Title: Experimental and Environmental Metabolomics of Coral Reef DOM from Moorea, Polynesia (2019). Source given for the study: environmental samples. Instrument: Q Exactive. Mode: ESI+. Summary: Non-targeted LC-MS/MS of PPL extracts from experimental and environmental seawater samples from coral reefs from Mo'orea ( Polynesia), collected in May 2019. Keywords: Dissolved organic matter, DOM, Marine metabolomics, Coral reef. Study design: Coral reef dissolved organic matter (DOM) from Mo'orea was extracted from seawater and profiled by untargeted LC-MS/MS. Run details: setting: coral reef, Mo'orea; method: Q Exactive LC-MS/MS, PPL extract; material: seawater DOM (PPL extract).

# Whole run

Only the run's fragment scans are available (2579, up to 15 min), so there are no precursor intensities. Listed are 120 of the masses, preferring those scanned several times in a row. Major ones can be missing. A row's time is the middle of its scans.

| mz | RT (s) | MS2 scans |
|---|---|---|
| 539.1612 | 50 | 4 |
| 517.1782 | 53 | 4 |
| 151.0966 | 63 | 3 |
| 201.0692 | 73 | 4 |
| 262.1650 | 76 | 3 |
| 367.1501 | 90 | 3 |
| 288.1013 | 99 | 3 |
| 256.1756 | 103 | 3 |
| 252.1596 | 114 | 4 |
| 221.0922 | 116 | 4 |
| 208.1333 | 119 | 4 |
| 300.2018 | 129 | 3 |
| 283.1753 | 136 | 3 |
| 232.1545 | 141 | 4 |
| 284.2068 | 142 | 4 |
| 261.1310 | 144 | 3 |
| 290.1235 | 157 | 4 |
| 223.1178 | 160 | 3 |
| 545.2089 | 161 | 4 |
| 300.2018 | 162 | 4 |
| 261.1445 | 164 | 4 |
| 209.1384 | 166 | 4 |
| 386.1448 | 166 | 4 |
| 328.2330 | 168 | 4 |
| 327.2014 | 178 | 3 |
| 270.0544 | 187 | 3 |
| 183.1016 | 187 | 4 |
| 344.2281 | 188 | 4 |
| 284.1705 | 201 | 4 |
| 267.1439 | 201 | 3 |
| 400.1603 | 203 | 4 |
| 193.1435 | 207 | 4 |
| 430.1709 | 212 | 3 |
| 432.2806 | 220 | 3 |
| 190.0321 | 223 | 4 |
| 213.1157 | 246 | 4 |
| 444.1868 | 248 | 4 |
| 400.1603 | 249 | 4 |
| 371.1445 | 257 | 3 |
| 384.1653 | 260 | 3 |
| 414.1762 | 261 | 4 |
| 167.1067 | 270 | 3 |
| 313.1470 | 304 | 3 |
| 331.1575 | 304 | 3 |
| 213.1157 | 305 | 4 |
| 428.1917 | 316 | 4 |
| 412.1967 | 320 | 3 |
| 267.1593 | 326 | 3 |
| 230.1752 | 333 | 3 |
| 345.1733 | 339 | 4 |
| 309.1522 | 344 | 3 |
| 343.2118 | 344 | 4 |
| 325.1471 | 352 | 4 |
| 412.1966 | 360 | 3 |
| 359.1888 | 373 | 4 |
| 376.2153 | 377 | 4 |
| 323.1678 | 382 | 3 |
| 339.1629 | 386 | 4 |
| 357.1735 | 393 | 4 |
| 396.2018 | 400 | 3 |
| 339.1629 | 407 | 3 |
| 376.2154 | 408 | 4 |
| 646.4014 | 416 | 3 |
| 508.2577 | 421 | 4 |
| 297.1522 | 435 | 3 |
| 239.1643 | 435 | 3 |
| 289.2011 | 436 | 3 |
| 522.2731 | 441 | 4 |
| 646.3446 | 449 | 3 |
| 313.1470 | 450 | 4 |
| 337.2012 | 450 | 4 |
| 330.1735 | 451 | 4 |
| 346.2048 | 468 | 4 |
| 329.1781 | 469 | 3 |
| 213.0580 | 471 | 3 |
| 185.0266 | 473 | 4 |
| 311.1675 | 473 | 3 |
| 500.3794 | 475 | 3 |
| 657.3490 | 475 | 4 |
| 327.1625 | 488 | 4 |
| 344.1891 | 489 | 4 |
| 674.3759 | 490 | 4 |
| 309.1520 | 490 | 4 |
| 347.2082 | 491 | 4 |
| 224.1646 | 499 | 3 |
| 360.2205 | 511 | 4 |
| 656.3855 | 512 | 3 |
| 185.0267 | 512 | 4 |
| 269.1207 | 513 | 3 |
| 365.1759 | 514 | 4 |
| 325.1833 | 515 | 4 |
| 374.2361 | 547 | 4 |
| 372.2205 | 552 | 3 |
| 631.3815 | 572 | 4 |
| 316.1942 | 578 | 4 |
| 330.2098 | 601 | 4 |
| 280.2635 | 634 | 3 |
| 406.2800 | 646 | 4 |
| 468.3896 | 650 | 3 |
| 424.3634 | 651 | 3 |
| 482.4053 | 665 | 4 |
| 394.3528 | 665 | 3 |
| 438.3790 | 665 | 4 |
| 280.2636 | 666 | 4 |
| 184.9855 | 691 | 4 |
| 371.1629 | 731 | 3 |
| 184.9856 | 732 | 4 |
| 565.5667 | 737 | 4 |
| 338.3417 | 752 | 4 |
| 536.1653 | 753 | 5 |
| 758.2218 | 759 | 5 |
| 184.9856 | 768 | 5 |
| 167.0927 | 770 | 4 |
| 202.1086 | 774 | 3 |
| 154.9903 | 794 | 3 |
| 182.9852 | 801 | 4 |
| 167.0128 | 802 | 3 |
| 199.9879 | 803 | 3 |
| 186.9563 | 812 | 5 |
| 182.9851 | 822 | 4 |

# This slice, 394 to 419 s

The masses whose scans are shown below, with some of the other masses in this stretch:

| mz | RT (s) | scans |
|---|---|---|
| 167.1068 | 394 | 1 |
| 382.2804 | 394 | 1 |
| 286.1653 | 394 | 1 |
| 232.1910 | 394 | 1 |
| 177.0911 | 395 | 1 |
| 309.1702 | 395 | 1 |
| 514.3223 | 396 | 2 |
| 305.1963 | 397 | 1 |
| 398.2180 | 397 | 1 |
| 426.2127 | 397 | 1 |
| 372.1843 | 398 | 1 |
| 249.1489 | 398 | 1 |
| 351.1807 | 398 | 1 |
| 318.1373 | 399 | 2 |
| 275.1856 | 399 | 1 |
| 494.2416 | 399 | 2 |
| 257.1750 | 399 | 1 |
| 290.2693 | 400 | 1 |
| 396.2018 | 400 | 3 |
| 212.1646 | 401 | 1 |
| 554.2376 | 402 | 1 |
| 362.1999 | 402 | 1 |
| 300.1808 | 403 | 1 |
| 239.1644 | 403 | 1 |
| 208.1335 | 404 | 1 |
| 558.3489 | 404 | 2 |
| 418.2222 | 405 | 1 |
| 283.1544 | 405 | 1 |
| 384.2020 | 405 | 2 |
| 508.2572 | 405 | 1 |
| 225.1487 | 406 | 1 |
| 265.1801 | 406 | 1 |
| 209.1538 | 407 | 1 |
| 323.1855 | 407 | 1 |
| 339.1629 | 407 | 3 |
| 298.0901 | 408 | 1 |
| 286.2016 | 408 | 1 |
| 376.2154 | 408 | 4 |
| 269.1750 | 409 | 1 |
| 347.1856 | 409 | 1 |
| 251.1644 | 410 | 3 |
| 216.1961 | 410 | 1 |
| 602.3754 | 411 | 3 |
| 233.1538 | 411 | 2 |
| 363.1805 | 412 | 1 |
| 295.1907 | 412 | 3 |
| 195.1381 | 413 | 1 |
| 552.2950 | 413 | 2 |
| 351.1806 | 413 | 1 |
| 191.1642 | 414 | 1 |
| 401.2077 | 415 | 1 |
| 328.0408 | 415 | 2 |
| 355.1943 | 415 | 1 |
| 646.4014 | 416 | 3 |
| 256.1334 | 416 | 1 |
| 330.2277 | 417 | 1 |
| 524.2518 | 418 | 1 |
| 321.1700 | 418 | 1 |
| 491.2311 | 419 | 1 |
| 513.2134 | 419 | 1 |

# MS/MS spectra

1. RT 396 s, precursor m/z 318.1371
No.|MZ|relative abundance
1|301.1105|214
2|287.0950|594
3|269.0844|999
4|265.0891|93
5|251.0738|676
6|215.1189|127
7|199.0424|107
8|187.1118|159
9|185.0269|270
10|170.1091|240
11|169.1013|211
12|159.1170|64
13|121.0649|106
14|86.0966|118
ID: C14H24NO5S+; most likely C14H20O5S as [M+NH4]+. No structure assigned.
Fragment ions:
- m/z 301.1105 C14H21O5S+ (NH3 lost)
- m/z 287.0950 C13H19O5S+ (CH5N lost)
- m/z 269.0844 C13H17O4S+
- m/z 265.0891 C14H17O3S+ (2 H2O + NH3 lost)
- m/z 251.0738 C13H15O3S+
- m/z 199.0424 C9H11O3S+ (C5H13NO2 lost)
- m/z 187.1118 C13H15O+
- m/z 185.0269 C8H9O3S+ (C6H15NO2 lost)
- m/z 170.1091 C13H14+•
- m/z 169.1013 C13H13+
- m/z 159.1170 C12H15+
- m/z 121.0649 C8H9O+ (C6H15NO4S lost)

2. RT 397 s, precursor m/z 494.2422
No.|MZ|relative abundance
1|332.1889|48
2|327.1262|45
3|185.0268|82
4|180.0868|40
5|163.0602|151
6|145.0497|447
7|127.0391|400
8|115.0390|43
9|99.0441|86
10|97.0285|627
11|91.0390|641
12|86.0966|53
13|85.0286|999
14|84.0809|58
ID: C22H40NO9S+; most likely C22H36O9S as [M+NH4]+. No structure assigned.
Fragment ions:
- m/z 332.1889 C16H30NO4S+ (C6H10O5 lost)
- m/z 185.0268 C8H9O3S+
- m/z 180.0868 C6H14NO5+
- m/z 163.0602 C6H11O5+
- m/z 145.0497 C6H9O4+
- m/z 127.0391 C6H7O3+
- m/z 115.0390 C5H7O3+
- m/z 99.0441 C5H7O2+
- m/z 97.0285 C5H5O2+
- m/z 91.0390 C3H7O3+
- m/z 85.0286 C4H5O2+
Ranked candidates for C22H36O9S [M+NH4]+:
- O=S(=O)(O)c1ccc(CCCCCCCCCCOC2OC(CO)C(O)C(O)C2O)cc1 (in silico) 0.10
- none of these 0.90

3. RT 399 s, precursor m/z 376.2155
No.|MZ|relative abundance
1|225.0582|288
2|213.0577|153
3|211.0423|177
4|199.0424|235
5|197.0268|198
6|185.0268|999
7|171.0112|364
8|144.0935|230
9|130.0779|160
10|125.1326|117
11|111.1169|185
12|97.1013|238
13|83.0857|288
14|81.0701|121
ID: C18H34NO5S+; most likely C18H30O5S as [M+NH4]+. No structure assigned.
Fragment ions:
- m/z 199.0424 C9H11O3S+
- m/z 197.0268 C9H9O3S+
- m/z 185.0268 C8H9O3S+
- m/z 171.0112 C7H7O3S+
- m/z 144.0935 C11H12+•
- m/z 130.0779 C10H10+•
- m/z 125.1326 C9H17+
- m/z 111.1169 C8H15+
- m/z 97.1013 C7H13+
- m/z 83.0857 C6H11+
- m/z 81.0701 C6H9+

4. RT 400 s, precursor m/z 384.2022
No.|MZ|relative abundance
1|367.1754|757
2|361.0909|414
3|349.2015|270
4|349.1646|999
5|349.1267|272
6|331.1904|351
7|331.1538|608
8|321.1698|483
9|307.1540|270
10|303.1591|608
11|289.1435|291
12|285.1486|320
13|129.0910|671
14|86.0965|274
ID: The ion is C19H30NO7+.
Fragment ions:
- m/z 367.1754 C19H27O7+ (NH3 lost)
- m/z 349.1646 C19H25O6+ (H2O + NH3 lost)
- m/z 331.1538 C19H23O5+ (2 H2O + NH3 lost)
- m/z 321.1698 C18H25O5+ (CH5NO2 lost)
- m/z 307.1540 C17H23O5+ (C2H7NO2 lost)
- m/z 303.1591 C18H23O4+
- m/z 289.1435 C17H21O4+
- m/z 285.1486 C18H21O3+
- m/z 129.0910 C7H13O2+

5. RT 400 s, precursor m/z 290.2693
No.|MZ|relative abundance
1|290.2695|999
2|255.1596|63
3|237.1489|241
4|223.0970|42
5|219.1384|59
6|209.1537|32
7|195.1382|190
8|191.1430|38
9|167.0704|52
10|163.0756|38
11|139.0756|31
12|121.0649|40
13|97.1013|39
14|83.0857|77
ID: The ion is C16H36NO3+. A better scan would help confirm this.

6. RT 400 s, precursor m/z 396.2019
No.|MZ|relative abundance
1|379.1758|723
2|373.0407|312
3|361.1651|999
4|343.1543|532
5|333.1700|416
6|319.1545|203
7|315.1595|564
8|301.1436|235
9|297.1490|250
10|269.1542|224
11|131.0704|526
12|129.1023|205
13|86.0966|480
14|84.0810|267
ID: The ion is C20H30NO7+.
Fragment ions:
- m/z 379.1758 C20H27O7+ (NH3 lost)
- m/z 361.1651 C20H25O6+ (H2O + NH3 lost)
- m/z 343.1543 C20H23O5+ (2 H2O + NH3 lost)
- m/z 333.1700 C19H25O5+ (CH5NO2 lost)
- m/z 319.1545 C18H23O5+ (C2H7NO2 lost)
- m/z 315.1595 C19H23O4+
- m/z 301.1436 C18H21O4+
- m/z 297.1490 C19H21O3+
- m/z 269.1542 C18H21O2+
- m/z 131.0704 C6H11O3+

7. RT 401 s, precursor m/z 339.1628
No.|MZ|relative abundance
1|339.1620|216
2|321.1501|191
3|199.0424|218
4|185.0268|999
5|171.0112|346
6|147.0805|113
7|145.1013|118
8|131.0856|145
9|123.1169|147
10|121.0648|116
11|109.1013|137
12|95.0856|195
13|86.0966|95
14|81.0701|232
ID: Tentative formulas, best first: C18H27O4S+, score 0.82. Assuming C18H27O4S+: fragments: 199.0424 C9H11O3S+, 185.0268 C8H9O3S+, 171.0112 C7H7O3S+, 147.0805 C10H11O+, 145.1013 C11H13+, 131.0856 C10H11+, 123.1169 C9H15+, 121.0648 C8H9O+, 109.1013 C8H13+, 95.0856 C7H11+, 81.0701 C6H9+. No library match.

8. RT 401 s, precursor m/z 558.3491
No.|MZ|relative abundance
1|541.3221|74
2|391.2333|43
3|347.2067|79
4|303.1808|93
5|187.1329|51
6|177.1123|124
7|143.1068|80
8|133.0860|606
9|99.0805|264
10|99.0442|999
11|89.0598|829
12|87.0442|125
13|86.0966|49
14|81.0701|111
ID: C25H52NO12+; most likely C25H48O12 as [M+NH4]+. No structure assigned.
Fragment ions:
- m/z 541.3221 C25H49O12+ (NH3 lost)
- m/z 303.1808 C15H27O6+
- m/z 187.1329 C10H19O3+
- m/z 177.1123 C8H17O4+
- m/z 143.1068 C8H15O2+
- m/z 133.0860 C6H13O3+
- m/z 99.0805 C6H11O+
- m/z 99.0442 C5H7O2+
- m/z 89.0598 C4H9O2+
- m/z 87.0442 C4H7O2+
- m/z 81.0701 C6H9+

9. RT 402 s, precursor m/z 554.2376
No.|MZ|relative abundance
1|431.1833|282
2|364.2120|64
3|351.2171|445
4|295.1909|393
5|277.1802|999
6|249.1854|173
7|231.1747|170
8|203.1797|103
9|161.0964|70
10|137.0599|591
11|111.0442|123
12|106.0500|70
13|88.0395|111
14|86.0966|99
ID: Low-mass fragments fit 137.0599 C8H9O2+, 111.0442 C6H7O2+, 106.0500 C3H8NO3+, 88.0395 C3H6NO2+, 86.0966 C5H12N+. Tentative formulas, best first: C30H36NO9+, score 0.14. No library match.

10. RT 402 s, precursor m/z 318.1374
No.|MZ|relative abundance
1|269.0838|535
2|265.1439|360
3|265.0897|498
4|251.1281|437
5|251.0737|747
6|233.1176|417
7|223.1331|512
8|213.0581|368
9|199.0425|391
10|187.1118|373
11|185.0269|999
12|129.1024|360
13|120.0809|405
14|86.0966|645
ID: The ion is C14H24NO5S+.
Fragment ions:
- m/z 269.0838 C13H17O4S+
- m/z 265.0897 C14H17O3S+ (2 H2O + NH3 lost)
- m/z 251.1281 C14H19O4+
- m/z 251.0737 C13H15O3S+
- m/z 233.1176 C14H17O3+
- m/z 223.1331 C13H19O3+ (CH5NO2S lost)
- m/z 213.0581 C10H13O3S+ (C4H11NO2 lost)
- m/z 199.0425 C9H11O3S+ (C5H13NO2 lost)
- m/z 187.1118 C13H15O+
- m/z 185.0269 C8H9O3S+ (C6H15NO2 lost)

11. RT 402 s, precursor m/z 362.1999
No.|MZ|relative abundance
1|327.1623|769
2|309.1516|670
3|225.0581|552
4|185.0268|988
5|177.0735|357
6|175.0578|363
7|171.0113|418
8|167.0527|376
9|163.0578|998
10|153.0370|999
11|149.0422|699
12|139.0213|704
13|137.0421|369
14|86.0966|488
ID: Best ion formula, uncertain: C17H32NO5S+. Another ion of the same compound would help confirm this.
Fragment ions:
- m/z 327.1623 C17H27O4S+ (H2O + NH3 lost)
- m/z 309.1516 C17H25O3S+ (2 H2O + NH3 lost)
- m/z 185.0268 C8H9O3S+
- m/z 177.0735 C11H13S+
- m/z 175.0578 C11H11S+
- m/z 171.0113 C7H7O3S+
- m/z 167.0527 C9H11OS+
- m/z 163.0578 C10H11S+
- m/z 153.0370 C8H9OS+
- m/z 149.0422 C9H9S+
- m/z 139.0213 C7H7OS+
- m/z 137.0421 C8H9S+
- m/z 86.0966 C5H12N+

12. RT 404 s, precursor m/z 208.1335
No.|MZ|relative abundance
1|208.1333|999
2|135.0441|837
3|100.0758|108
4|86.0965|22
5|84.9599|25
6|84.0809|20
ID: The ion is C12H18NO2+. Class: Benzene and substituted derivatives.
Fragment ions:
- m/z 208.1333 precursor
- m/z 135.0441 C8H7O2+ (C4H11N lost)
- m/z 100.0758 C5H10NO+ (C7H8O lost)

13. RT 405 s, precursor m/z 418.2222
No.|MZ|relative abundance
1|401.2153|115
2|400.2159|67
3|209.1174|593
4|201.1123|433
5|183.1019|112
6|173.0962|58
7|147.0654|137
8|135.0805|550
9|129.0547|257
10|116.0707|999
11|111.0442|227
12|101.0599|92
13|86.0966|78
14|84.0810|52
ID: The ion is C23H32NO6+. Class: Benzene and substituted derivatives.
Fragment ions:
- m/z 209.1174 C12H17O3+
- m/z 201.1123 C10H17O4+
- m/z 183.1019 C10H15O3+
- m/z 173.0962 C12H13O+
- m/z 147.0654 C6H11O4+
- m/z 135.0805 C9H11O+
- m/z 129.0547 C6H9O3+
- m/z 116.0707 C5H10NO2+
- m/z 111.0442 C6H7O2+
- m/z 101.0599 C5H9O2+
- m/z 86.0966 C5H12N+
- m/z 84.0810 C5H10N+

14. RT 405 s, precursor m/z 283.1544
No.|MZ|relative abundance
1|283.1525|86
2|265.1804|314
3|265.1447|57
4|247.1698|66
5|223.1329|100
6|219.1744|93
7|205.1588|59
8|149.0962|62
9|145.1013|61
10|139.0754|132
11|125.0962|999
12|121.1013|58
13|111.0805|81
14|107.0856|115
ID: C15H23O5+; most likely C15H22O5 as [M+H]+. No structure assigned.
Fragment ions:
- m/z 283.1525 precursor
- m/z 223.1329 C13H19O3+ (C2H4O2 lost)
- m/z 205.1588 C14H21O+ (CH2O4 lost)
- m/z 149.0962 C10H13O+ (C5H10O4 lost)
- m/z 145.1013 C11H13+ (C4H10O5 lost)
- m/z 139.0754 C8H11O2+ (C7H12O3 lost)
- m/z 125.0962 C8H13O+ (C7H10O4 lost)
- m/z 121.1013 C9H13+ (C6H10O5 lost)
- m/z 111.0805 C7H11O+ (C8H12O4 lost)
- m/z 107.0856 C8H11+ (C7H12O5 lost)
Ranked candidates for C15H22O5 [M+H]+:
- artemisinin, CC1CCC2C(C)C(=O)OC3OC4(C)CCC1C32OO4 0.15
- CC1CCC2C(C)C(=O)OC23C2OOC(C)(CCC13)O2 0.05
- CC1CCC2CC(=O)OC3(C)OC4(C)CCC1C23OO4 0.05
- CC1CCC2C(C)(C=O)OC3OC4(C)CCC1C32OO4 0.04
- CC1C2(O)CC34CC(=O)OC3(CC(O)C4C)C1(C)CO2 0.03
- none of these 0.68

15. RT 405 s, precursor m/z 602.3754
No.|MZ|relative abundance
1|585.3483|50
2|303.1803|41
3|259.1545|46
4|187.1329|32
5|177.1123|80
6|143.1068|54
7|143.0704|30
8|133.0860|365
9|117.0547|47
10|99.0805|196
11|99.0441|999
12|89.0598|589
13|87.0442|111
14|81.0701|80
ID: C27H56NO13+; most likely C27H52O13 as [M+NH4]+. No structure assigned.
Fragment ions:
- m/z 585.3483 C27H53O13+ (NH3 lost)
- m/z 303.1803 C15H27O6+
- m/z 259.1545 C13H23O5+
- m/z 177.1123 C8H17O4+
- m/z 143.1068 C8H15O2+
- m/z 133.0860 C6H13O3+
- m/z 117.0547 C5H9O3+
- m/z 99.0805 C6H11O+
- m/z 99.0441 C5H7O2+
- m/z 89.0598 C4H9O2+
- m/z 87.0442 C4H7O2+
- m/z 81.0701 C6H9+

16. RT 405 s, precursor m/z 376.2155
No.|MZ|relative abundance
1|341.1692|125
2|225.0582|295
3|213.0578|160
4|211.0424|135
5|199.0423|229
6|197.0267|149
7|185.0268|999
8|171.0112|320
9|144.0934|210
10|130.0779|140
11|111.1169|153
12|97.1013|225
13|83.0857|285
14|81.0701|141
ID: C18H34NO5S+; most likely C18H30O5S as [M+NH4]+. No structure assigned.
Fragment ions:
- m/z 199.0423 C9H11O3S+
- m/z 197.0267 C9H9O3S+
- m/z 185.0268 C8H9O3S+
- m/z 171.0112 C7H7O3S+
- m/z 144.0934 C11H12+•
- m/z 130.0779 C10H10+•
- m/z 111.1169 C8H15+
- m/z 97.1013 C7H13+
- m/z 83.0857 C6H11+
- m/z 81.0701 C6H9+

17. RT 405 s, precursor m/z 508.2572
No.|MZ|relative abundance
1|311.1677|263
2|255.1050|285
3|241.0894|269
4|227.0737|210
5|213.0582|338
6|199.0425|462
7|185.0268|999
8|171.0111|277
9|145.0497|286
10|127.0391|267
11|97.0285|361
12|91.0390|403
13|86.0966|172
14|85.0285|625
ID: Best ion formula, uncertain: C23H42NO9S+.
Fragment ions:
- m/z 311.1677 C17H27O3S+ (C6H15NO6 lost)
- m/z 255.1050 C13H19O3S+
- m/z 241.0894 C12H17O3S+
- m/z 227.0737 C11H15O3S+
- m/z 213.0582 C10H13O3S+
- m/z 199.0425 C9H11O3S+
- m/z 185.0268 C8H9O3S+
- m/z 171.0111 C7H7O3S+
- m/z 145.0497 C6H9O4+
- m/z 127.0391 C6H7O3+
- m/z 97.0285 C5H5O2+
- m/z 91.0390 C3H7O3+
- m/z 85.0285 C4H5O2+
Ranked candidates for C23H38O9S [M+NH4]+:
- O=S(=O)(O)c1ccc(CCCCCCCCCCCOC2OC(CO)C(O)C(O)C2O)cc1 (in silico) 0.16
- none of these 0.84

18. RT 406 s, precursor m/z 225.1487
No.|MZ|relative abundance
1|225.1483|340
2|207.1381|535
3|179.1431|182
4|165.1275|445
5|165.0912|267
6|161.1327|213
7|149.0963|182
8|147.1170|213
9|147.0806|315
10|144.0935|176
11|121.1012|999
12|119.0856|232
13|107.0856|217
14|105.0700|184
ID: C13H21O3+; most likely C13H20O3 as [M+H]+. No structure assigned.
Fragment ions:
- m/z 225.1483 precursor
- m/z 207.1381 C13H19O2+ (H2O lost)
- m/z 179.1431 C12H19O+ (CH2O2 lost)
- m/z 165.1275 C11H17O+ (C2H4O2 lost)
- m/z 165.0912 C10H13O2+ (C3H8O lost)
- m/z 161.1327 C12H17+ (CH2O2 + H2O lost)
- m/z 149.0963 C10H13O+ (C3H8O2 lost)
- m/z 147.1170 C11H15+ (C2H6O3 lost)
- m/z 147.0806 C10H11O+
- m/z 144.0935 C11H12+•
- m/z 121.1012 C9H13+ (C4H8O3 lost)
- m/z 119.0856 C9H11+ (C4H10O3 lost)
- m/z 107.0856 C8H11+ (C5H10O3 lost)
- m/z 105.0700 C8H9+ (C5H12O3 lost)

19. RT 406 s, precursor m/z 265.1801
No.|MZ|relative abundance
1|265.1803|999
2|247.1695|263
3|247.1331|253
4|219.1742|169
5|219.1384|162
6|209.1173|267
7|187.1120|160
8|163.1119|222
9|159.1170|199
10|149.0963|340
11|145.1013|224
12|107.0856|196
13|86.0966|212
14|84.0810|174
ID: Mass differences fit H2O to 247.1695, CH2O2 to 219.1742, C2H6O to 219.1384, C4H8 to 209.1173. Low-mass fragments fit 163.1119 C11H15O+, 159.1170 C12H15+, 149.0963 C10H13O+, 145.1013 C11H13+, 107.0856 C8H11+, 86.0966 C5H12N+, 84.0810 C5H10N+. Possible markers: 86.0966 (leucine or isoleucine immonium), 84.0810 (lysine or pipecolate immonium). No formula scored well. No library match.

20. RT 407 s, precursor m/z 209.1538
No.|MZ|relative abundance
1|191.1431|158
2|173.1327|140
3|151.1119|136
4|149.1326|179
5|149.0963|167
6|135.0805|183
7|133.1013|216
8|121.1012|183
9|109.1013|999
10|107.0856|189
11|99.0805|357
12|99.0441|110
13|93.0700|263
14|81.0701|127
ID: C13H21O2+; most likely C13H20O2 as [M+H]+. No structure assigned.
Fragment ions:
- m/z 191.1431 C13H19O+ (H2O lost)
- m/z 173.1327 C13H17+ (2 H2O lost)
- m/z 151.1119 C10H15O+ (C3H6O lost)
- m/z 149.1326 C11H17+ (C2H4O2 lost)
- m/z 149.0963 C10H13O+ (C3H8O lost)
- m/z 135.0805 C9H11O+ (C4H10O lost)
- m/z 133.1013 C10H13+ (C3H8O2 lost)
- m/z 121.1012 C9H13+ (C4H8O2 lost)
- m/z 109.1013 C8H13+ (C5H8O2 lost)
- m/z 107.0856 C8H11+ (C5H10O2 lost)
- m/z 99.0805 C6H11O+ (C7H10O lost)
- m/z 99.0441 C5H7O2+ (C8H14 lost)
- m/z 93.0700 C7H9+ (C6H12O2 lost)
- m/z 81.0701 C6H9+ (C7H12O2 lost)

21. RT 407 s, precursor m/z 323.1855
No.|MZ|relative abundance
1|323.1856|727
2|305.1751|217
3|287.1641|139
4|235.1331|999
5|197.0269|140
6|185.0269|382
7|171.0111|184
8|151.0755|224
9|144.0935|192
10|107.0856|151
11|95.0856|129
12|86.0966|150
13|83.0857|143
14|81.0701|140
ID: Mass differences fit H2O to 305.1751, 2 H2O to 287.1641. Low-mass fragments fit 151.0755 C9H11O2+, 107.0856 C8H11+, 95.0856 C7H11+, 86.0966 C5H12N+, 83.0857 C6H11+, 81.0701 C6H9+. No formula scored well. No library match.

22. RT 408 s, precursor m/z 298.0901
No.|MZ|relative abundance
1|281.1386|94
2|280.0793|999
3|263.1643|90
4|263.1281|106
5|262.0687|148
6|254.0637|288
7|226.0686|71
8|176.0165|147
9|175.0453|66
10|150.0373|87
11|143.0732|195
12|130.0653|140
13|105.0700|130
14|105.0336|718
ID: Best ion formula, uncertain: C17H16NO2S+.
Fragment ions:
- m/z 280.0793 C17H14NOS+ (H2O lost)
- m/z 262.0687 C17H12NS+ (2 H2O lost)
- m/z 254.0637 C15H12NOS+ (C2H4O lost)
- m/z 226.0686 C14H12NS+ (C3H4O2 lost)
- m/z 176.0165 C9H6NOS+ (C8H10O lost)
- m/z 150.0373 C8H8NS+ (C9H8O2 lost)
- m/z 143.0732 C10H9N+•
- m/z 130.0653 C9H8N+ (C8H8O2S lost)
- m/z 105.0700 C8H9+ (C9H7NO2S lost)
- m/z 105.0336 C7H5O+ (C10H11NOS lost)

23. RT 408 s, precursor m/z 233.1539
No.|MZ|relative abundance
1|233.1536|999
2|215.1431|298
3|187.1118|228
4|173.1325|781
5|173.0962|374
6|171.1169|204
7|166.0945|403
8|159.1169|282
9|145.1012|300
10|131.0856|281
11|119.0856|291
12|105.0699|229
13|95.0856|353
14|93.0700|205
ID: The ion is C15H21O2+.
Fragment ions:
- m/z 233.1536 precursor
- m/z 215.1431 C15H19O+ (H2O lost)
- m/z 187.1118 C13H15O+ (C2H6O lost)
- m/z 173.1325 C13H17+ (C2H4O2 lost)
- m/z 173.0962 C12H13O+ (C3H8O lost)
- m/z 171.1169 C13H15+ (C2H6O2 lost)
- m/z 159.1169 C12H15+ (C3H6O2 lost)
- m/z 145.1012 C11H13+ (C4H8O2 lost)
- m/z 131.0856 C10H11+ (C5H10O2 lost)
- m/z 119.0856 C9H11+ (C6H10O2 lost)
- m/z 105.0699 C8H9+ (C7H12O2 lost)
- m/z 95.0856 C7H11+ (C8H10O2 lost)
- m/z 93.0700 C7H9+ (C8H12O2 lost)

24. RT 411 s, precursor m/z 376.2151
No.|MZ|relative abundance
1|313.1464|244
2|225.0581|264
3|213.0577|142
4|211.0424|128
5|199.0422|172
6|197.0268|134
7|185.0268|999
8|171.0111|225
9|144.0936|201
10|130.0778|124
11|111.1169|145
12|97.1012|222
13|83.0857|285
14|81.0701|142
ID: C18H34NO5S+; most likely C18H30O5S as [M+NH4]+. No structure assigned.
Fragment ions:
- m/z 313.1464 C16H25O4S+
- m/z 199.0422 C9H11O3S+
- m/z 197.0268 C9H9O3S+
- m/z 185.0268 C8H9O3S+
- m/z 171.0111 C7H7O3S+
- m/z 144.0936 C11H12+•
- m/z 130.0778 C10H10+•
- m/z 111.1169 C8H15+
- m/z 97.1012 C7H13+
- m/z 83.0857 C6H11+
- m/z 81.0701 C6H9+

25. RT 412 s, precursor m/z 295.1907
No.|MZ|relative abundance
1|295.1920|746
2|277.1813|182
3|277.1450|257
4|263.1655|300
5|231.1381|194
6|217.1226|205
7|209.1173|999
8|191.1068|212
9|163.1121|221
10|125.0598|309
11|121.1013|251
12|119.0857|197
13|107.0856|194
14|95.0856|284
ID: The ion is C17H27O4+.
Fragment ions:
- m/z 295.1920 precursor
- m/z 231.1381 C15H19O2+
- m/z 217.1226 C14H17O2+
- m/z 209.1173 C12H17O3+ (C5H10O lost)
- m/z 191.1068 C12H15O2+ (C5H12O2 lost)
- m/z 163.1121 C11H15O+ (C6H12O3 lost)
- m/z 125.0598 C7H9O2+ (C10H18O2 lost)
- m/z 121.1013 C9H13+ (C8H14O4 lost)
- m/z 119.0857 C9H11+ (C8H16O4 lost)
- m/z 107.0856 C8H11+ (C9H16O4 lost)
- m/z 95.0856 C7H11+

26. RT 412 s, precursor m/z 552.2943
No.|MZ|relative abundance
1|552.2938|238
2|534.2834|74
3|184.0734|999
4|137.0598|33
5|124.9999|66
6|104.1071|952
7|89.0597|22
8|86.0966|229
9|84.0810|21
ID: Tentative formulas, best first: C25H47NO10P+, score 0.57. The first would be C25H46NO10P as [M+H]+. Assuming C25H47NO10P+: fragment formulas: 534.2834 C25H45NO9P+, 184.0734 C5H15NO4P+, 124.9999 C2H6O4P+, 104.1071 C5H14NO+, 86.0966 C5H12N+. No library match.

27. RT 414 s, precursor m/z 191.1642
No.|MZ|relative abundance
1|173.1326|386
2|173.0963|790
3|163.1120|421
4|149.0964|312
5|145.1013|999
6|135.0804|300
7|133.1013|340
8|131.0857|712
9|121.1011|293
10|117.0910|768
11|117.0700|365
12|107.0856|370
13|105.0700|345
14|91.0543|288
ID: C10H23O3+; most likely C10H22O3 as [M+H]+. No structure assigned. Some main peaks are unassigned, so the spectrum may be mixed.

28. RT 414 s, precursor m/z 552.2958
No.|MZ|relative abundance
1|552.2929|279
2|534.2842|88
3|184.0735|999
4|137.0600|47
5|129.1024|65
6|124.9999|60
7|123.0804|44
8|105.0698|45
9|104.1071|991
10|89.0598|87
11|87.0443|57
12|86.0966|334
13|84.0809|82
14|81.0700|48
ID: Precursor ion composition C32H42NO7+; no structure assigned.
Fragment ions:
- m/z 552.2929 precursor
- m/z 534.2842 C32H40NO6+ (H2O lost)
- m/z 137.0600 C8H9O2+
- m/z 123.0804 C8H11O+
- m/z 105.0698 C8H9+
- m/z 104.1071 C5H14NO+
- m/z 87.0443 C4H7O2+
- m/z 86.0966 C5H12N+
- m/z 84.0809 C5H10N+
- m/z 81.0700 C6H9+

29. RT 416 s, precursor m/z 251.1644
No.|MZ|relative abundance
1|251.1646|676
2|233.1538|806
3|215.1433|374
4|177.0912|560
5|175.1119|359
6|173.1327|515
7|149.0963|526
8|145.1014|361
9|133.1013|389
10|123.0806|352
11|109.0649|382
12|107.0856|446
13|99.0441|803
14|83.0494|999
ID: Mass differences fit H2O to 233.1538, 2 H2O to 215.1433. Low-mass fragments fit 173.1327 C13H17+, 149.0963 C10H13O+, 145.1014 C11H13+, 133.1013 C10H13+, 123.0806 C8H11O+, 109.0649 C7H9O+, 107.0856 C8H11+, 99.0441 C5H7O2+, 83.0494 C5H7O+. No formula scored well. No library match.

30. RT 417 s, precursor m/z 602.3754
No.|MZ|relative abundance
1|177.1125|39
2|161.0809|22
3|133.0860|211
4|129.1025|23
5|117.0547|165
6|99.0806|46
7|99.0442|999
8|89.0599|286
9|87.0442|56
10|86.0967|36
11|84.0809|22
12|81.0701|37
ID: C27H56NO13+; most likely C27H52O13 as [M+NH4]+. No structure assigned.
Fragment ions:
- m/z 133.0860 C6H13O3+
- m/z 117.0547 C5H9O3+
- m/z 99.0806 C6H11O+
- m/z 99.0442 C5H7O2+
- m/z 89.0599 C4H9O2+
- m/z 87.0442 C4H7O2+

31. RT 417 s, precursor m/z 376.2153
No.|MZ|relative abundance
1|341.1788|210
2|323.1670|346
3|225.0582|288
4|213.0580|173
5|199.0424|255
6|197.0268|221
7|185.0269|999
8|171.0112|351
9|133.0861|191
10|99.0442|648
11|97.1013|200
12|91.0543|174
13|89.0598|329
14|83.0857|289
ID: C18H34NO5S+; most likely C18H30O5S as [M+NH4]+. No structure assigned.
Fragment ions:
- m/z 341.1788 C18H29O4S+ (H2O + NH3 lost)
- m/z 323.1670 C18H27O3S+ (2 H2O + NH3 lost)
- m/z 199.0424 C9H11O3S+
- m/z 197.0268 C9H9O3S+
- m/z 185.0269 C8H9O3S+
- m/z 171.0112 C7H7O3S+
- m/z 99.0442 C5H7O2+
- m/z 97.1013 C7H13+
- m/z 91.0543 C7H7+
- m/z 83.0857 C6H11+

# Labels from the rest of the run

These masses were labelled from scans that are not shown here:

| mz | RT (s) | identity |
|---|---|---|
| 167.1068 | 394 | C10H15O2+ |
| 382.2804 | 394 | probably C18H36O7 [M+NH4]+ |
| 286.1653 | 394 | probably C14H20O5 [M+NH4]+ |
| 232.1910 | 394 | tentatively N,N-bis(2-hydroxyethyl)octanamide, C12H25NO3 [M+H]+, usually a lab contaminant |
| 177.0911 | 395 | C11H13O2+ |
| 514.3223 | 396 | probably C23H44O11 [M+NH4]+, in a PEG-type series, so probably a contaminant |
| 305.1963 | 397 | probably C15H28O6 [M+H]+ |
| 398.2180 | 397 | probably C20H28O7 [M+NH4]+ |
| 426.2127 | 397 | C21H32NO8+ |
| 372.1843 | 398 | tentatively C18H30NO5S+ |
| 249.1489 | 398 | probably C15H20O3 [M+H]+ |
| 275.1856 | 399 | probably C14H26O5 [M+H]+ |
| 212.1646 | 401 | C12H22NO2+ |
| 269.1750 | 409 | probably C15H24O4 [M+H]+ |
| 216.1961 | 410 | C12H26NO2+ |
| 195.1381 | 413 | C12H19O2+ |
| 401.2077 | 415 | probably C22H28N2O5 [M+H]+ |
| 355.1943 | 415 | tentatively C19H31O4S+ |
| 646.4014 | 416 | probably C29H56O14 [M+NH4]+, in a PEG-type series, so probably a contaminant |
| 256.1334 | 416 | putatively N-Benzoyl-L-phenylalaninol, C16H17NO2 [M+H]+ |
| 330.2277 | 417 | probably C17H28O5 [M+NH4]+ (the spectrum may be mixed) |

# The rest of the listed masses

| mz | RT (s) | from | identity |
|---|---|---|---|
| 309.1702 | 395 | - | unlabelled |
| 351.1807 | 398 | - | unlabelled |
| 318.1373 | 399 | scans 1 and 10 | probably C14H20O5S [M+NH4]+ |
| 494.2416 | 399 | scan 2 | probably C22H36O9S [M+NH4]+ |
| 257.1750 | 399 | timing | probably [M+H-H2O]+ of the molecule that gives 275.1856 (C14H26O5) |
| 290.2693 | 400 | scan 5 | probably C16H36NO3+ |
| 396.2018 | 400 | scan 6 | C20H30NO7+ |
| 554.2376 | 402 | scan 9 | unlabelled |
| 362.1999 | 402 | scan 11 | tentatively C17H32NO5S+ |
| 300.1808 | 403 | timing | probably [M+NH4]+ of the molecule that gives 283.1544 (C15H22O5) |
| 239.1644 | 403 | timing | probably [M+H-2H2O]+ of the molecule that gives 275.1856 (C14H26O5) |
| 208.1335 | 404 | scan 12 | C12H18NO2+ |
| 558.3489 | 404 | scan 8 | probably C25H48O12 [M+NH4]+, in a PEG-type series, so probably a contaminant |
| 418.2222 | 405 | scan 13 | C23H32NO6+ |
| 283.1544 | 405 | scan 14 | probably C15H22O5 [M+H]+ |
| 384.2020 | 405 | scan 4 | C19H30NO7+ |
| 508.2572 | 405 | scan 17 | tentatively C23H42NO9S+ |
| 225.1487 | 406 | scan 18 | probably C13H20O3 [M+H]+ |
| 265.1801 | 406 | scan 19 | unlabelled |
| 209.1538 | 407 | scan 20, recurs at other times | probably C13H20O2 [M+H]+ (perhaps background, or a peak's tail) |
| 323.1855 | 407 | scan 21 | unlabelled |
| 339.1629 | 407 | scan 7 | unlabelled |
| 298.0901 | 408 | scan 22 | tentatively C17H16NO2S+ |
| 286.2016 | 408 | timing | probably [M+NH4]+ of the molecule that gives 269.1750 (C15H24O4) |
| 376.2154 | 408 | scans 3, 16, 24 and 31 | probably C18H30O5S [M+NH4]+ |
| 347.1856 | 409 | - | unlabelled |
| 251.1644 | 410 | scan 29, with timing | probably [M+H-H2O]+ of the molecule that gives 269.1750 (C15H24O4) |
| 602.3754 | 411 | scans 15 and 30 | probably C27H52O13 [M+NH4]+, in a PEG-type series, so probably a contaminant |
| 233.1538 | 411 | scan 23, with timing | probably [M+H-2H2O]+ of the molecule that gives 269.1750 (C15H24O4) |
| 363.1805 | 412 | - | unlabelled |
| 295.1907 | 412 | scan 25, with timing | probably [M+H-H2O]+ of the molecule that gives 330.2277 (C17H28O5) |
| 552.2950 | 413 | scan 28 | C32H42NO7+ |
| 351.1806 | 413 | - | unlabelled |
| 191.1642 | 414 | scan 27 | probably C10H22O3 [M+H]+ (the spectrum may be mixed) |
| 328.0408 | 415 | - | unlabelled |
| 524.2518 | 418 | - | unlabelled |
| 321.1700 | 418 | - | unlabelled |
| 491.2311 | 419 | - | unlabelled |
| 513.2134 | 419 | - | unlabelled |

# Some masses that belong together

- At 399 s, 3 masses probably come from one molecule, C14H26O5: 275.1856 [M+H]+, 257.1750 [M+H-H2O]+ and 239.1644 [M+H-2H2O]+.
- At 405 s, 2 masses probably come from one molecule, C15H22O5: 283.1544 [M+H]+ and 300.1808 [M+NH4]+.
- At 409 s, 4 masses probably come from one molecule, C15H24O4: 269.1750 [M+H]+, 286.2016 [M+NH4]+, 251.1644 [M+H-H2O]+ and 233.1538 [M+H-2H2O]+.
- At 417 s, 2 masses probably come from one molecule, C17H28O5: 330.2277 [M+NH4]+ and 295.1907 [M+H-H2O]+.